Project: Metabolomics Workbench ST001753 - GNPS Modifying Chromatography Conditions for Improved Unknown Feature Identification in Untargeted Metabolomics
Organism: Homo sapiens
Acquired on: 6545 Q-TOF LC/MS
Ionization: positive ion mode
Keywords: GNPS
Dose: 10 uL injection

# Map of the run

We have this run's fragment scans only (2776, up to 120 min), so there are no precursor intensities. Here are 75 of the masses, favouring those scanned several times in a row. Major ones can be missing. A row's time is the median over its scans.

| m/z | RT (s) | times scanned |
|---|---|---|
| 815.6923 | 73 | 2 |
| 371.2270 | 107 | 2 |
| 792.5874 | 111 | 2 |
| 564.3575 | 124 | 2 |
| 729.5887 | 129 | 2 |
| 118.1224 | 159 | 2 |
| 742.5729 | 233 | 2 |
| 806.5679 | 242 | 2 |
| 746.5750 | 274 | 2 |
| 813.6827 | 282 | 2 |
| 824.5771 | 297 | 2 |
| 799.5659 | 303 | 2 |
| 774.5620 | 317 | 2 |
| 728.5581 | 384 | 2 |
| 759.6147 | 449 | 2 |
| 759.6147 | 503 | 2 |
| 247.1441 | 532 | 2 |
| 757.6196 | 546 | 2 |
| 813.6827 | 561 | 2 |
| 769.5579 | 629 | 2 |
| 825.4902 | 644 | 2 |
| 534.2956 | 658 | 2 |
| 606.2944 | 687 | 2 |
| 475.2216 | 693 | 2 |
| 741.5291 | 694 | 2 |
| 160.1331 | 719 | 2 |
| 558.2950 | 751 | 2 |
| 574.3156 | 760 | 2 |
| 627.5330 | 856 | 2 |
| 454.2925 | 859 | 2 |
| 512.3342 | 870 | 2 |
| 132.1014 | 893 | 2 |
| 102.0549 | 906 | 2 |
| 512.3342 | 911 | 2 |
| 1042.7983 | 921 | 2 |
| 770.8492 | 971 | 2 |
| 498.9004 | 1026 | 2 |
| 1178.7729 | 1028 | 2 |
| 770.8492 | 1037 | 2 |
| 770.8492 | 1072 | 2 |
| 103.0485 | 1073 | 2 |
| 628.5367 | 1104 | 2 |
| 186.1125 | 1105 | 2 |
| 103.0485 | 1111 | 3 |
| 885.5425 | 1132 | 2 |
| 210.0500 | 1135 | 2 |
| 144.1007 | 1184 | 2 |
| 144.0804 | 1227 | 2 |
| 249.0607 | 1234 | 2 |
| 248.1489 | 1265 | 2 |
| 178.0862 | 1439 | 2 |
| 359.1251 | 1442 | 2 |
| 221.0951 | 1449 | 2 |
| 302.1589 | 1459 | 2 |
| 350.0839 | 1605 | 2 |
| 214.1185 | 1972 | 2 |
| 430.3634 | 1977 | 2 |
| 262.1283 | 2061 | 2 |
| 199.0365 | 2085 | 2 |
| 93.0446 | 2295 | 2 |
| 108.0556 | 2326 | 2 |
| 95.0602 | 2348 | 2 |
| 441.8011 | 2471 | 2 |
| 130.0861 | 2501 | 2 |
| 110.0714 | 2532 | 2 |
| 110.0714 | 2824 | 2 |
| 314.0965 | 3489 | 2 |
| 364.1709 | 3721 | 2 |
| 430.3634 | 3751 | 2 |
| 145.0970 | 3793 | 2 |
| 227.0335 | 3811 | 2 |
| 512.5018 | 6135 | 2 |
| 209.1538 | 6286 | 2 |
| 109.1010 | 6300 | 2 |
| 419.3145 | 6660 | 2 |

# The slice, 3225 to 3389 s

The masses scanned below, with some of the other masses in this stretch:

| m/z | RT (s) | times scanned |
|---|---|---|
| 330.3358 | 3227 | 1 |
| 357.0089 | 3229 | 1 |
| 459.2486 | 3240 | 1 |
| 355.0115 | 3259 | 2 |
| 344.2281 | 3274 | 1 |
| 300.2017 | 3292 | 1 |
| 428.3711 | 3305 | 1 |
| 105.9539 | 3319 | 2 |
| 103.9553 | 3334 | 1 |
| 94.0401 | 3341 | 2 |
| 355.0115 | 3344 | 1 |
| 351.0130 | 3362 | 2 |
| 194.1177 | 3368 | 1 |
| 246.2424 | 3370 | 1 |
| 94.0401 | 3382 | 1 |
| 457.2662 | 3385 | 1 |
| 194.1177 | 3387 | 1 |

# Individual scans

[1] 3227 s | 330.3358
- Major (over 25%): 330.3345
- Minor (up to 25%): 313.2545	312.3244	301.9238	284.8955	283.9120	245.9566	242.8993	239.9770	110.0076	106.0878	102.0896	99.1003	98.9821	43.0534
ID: Best ion formula, uncertain: C20H44NO2+.

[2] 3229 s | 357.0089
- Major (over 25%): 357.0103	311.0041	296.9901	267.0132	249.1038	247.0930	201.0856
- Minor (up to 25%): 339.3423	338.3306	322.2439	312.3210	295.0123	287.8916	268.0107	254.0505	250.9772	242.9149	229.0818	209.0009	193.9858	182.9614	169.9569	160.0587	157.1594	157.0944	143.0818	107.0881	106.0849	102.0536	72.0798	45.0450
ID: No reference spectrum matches. Formula: undetermined. Precursor loses CH2O2 to 311.0041. Small ions: 143.0818 C6H11N2O2+.

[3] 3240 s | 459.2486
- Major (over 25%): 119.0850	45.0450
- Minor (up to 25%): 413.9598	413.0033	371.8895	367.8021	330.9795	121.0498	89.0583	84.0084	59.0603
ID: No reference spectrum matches. Tentative formulas, best first: C25H35N2O6+ 0.45. Small ions: 119.0850 C9H11+, 84.0084 C3H2NO2+, 59.0603 C2H7N2+.

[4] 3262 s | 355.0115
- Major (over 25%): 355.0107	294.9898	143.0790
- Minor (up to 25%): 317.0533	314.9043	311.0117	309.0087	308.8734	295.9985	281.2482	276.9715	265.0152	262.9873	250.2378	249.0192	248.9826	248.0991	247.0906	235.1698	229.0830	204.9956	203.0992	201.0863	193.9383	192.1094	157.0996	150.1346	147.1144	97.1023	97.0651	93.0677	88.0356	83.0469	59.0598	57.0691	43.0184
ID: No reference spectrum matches. Formula: undetermined. Precursor loses C2H4O2 to 294.9898. Small ions: 97.0651 C6H9O+, 59.0598 C2H7N2+, 43.0184 C2H3O+.

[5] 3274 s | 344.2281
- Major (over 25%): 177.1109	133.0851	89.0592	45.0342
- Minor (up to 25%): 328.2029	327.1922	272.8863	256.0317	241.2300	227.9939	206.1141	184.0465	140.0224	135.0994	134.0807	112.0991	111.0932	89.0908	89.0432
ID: Tentatively heptaethylene glycol, OCCOCCOCCOCCOCCOCCOCCO or a related isomer (C14H30O8, [M+NH4]+).
Possible structures for C14H30O8 [M+NH4]+ (probability):
  heptaethylene glycol, OCCOCCOCCOCCOCCOCCOCCO 0.47
  something else 0.53
Assigned peaks:
  45.0342 = C2H5O+
  89.0592 = C4H9O2+
  133.0851 = C6H13O3+
  177.1109 = C8H17O4+

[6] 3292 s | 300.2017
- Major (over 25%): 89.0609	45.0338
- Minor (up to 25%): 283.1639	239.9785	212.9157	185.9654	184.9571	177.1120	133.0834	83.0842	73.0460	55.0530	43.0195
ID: Best ion formula, uncertain: C12H30NO7+. Another ion of the same compound would help confirm this.

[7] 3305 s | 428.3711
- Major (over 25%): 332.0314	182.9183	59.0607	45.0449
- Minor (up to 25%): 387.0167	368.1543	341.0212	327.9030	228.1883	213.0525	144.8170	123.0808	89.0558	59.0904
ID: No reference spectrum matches. Formula: undetermined. Small ions: 123.0808 C8H11O+, 59.0607 C2H7N2+.

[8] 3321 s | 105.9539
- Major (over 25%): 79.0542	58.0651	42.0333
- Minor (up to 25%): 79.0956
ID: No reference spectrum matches. Formula: undetermined.

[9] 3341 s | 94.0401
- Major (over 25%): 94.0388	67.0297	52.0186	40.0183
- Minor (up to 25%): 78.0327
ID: C4H4N3+; most likely C4H3N3 as [M+H]+. No structure assigned.
Possible structures for C4H3N3 [M+H]+ (probability):
  1H-imidazole-5-carbonitrile, N#Cc1cnc[nH]1 0.08
  2-(aminomethylidene)propanedinitrile, N#CC(C#N)=CN 0.07
  something else 0.85
Assigned peaks:
  40.0183 = C2H2N+ loss of C2H2N2
  52.0186 = C3H2N+ loss of CH2N2
  67.0297 = C3H3N2+ loss of HCN
  94.0388 = C4H4N3+ precursor

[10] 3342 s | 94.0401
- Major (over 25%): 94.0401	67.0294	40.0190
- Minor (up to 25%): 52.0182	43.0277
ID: C4H4N3+; most likely C4H3N3 as [M+H]+. No structure assigned.
Possible structures for C4H3N3 [M+H]+ (probability):
  1H-imidazole-5-carbonitrile, N#Cc1cnc[nH]1 0.08
  2-(aminomethylidene)propanedinitrile, N#CC(C#N)=CN 0.07
  something else 0.85
Assigned peaks:
  40.0190 = C2H2N+ loss of C2H2N2
  52.0182 = C3H2N+ loss of CH2N2
  67.0294 = C3H3N2+ loss of HCN
  94.0401 = C4H4N3+ precursor

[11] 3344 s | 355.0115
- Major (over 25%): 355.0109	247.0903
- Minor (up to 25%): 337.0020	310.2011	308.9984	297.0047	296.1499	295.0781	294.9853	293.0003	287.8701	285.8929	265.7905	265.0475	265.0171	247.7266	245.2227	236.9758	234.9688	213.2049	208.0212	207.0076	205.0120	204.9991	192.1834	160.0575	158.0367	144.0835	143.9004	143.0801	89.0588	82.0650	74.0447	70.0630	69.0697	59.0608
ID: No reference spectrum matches. Formula: undetermined. Precursor loses H2O to 337.0020. Small ions: 82.0650 C5H8N+, 69.0697 C5H9+, 59.0608 C2H7N2+.

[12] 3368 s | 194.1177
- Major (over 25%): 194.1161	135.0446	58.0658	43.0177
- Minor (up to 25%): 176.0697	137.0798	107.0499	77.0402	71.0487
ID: [M]+ of C11H16NO2; best candidate, uncertain: (4-carboxyphenyl)methyl-trimethylazanium, C[N+](C)(C)Cc1ccc(C(=O)O)cc1.
Possible structures for C11H16NO2 [M]+ (probability):
  (4-carboxyphenyl)methyl-trimethylazanium, C[N+](C)(C)Cc1ccc(C(=O)O)cc1 0.54
  (3-carboxyphenyl)methyl-trimethylazanium, C[N+](C)(C)Cc1cccc(C(=O)O)c1 0.06
  something else 0.40
Assigned peaks:
  43.0177 = C2H3O+ loss of C9H13NO
  58.0658 = C3H8N+ loss of C8H8O2
  71.0487 = C4H7O+ loss of C7H9NO
  107.0499 = C7H7O+ loss of C4H9NO
  135.0446 = C8H7O2+ loss of C3H9N
  194.1161 = C11H16NO2+ precursor

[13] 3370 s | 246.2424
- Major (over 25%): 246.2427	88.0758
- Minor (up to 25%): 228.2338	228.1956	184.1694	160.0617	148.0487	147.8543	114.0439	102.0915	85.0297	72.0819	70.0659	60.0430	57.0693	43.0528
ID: Ion formula C14H32NO2+; adduct and structure open.
Assigned peaks:
  57.0693 = C4H9+ loss of C10H23NO2
  70.0659 = C4H8N+
  88.0758 = C4H10NO+ loss of C10H22O
  102.0915 = C5H12NO+ loss of C9H20O
  184.1694 = C11H22NO+
  246.2427 = C14H32NO2+ precursor

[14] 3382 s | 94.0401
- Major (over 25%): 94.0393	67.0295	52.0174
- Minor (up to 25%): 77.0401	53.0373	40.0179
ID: C4H4N3+; most likely C4H3N3 as [M+H]+. No structure assigned.
Possible structures for C4H3N3 [M+H]+ (probability):
  1H-imidazole-5-carbonitrile, N#Cc1cnc[nH]1 0.08
  2-(aminomethylidene)propanedinitrile, N#CC(C#N)=CN 0.07
  something else 0.85
Assigned peaks:
  52.0174 = C3H2N+ loss of CH2N2
  67.0295 = C3H3N2+ loss of HCN
  94.0393 = C4H4N3+ precursor

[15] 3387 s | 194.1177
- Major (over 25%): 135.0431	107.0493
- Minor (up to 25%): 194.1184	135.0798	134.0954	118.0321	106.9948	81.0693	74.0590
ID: C11H16NO2+; most likely C11H15NO2 as [M+H]+. No structure assigned.
Assigned peaks:
  74.0590 = C3H8NO+ loss of C8H8O
  81.0693 = C6H9+ loss of C5H7NO2
  107.0493 = C7H7O+ loss of C4H9NO
  134.0954 = C9H12N+ loss of C2H4O2
  135.0431 = C8H7O2+ loss of C3H9N
  135.0798 = C9H11O+ loss of C2H5NO
  194.1184 = C11H16NO2+ precursor

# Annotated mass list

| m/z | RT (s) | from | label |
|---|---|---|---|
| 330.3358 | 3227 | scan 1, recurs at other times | tentatively C20H44NO2+ (perhaps background, or a peak's tail) |
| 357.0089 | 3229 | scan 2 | unknown |
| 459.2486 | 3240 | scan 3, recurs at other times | unknown (perhaps background, or a peak's tail) |
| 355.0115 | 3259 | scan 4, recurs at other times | unknown (perhaps background, or a peak's tail) |
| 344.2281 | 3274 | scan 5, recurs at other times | tentatively heptaethylene glycol or an isomer, C14H30O8 [M+NH4]+, usually a lab contaminant (perhaps background, or a peak's tail) |
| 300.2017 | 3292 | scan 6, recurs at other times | tentatively C12H30NO7+ (perhaps background, or a peak's tail) |
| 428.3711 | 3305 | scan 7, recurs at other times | unknown (perhaps background, or a peak's tail) |
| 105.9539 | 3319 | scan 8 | unknown |
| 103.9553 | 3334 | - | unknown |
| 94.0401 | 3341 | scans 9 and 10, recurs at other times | probably C4H3N3 [M+H]+ (perhaps background, or a peak's tail) |
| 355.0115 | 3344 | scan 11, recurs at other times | unknown (perhaps background, or a peak's tail) |
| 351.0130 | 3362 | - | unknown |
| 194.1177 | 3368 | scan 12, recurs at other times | tentatively (4-carboxyphenyl)methyl-trimethylazanium, C11H16NO2 [M]+, usually a lab contaminant (perhaps background, or a peak's tail) |
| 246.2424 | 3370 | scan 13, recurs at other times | C14H32NO2+ (perhaps background, or a peak's tail) |
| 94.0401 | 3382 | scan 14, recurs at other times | probably C4H3N3 [M+H]+ (perhaps background, or a peak's tail) |
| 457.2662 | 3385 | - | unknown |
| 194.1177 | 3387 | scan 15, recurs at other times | probably C11H15NO2 [M+H]+ (perhaps background, or a peak's tail) |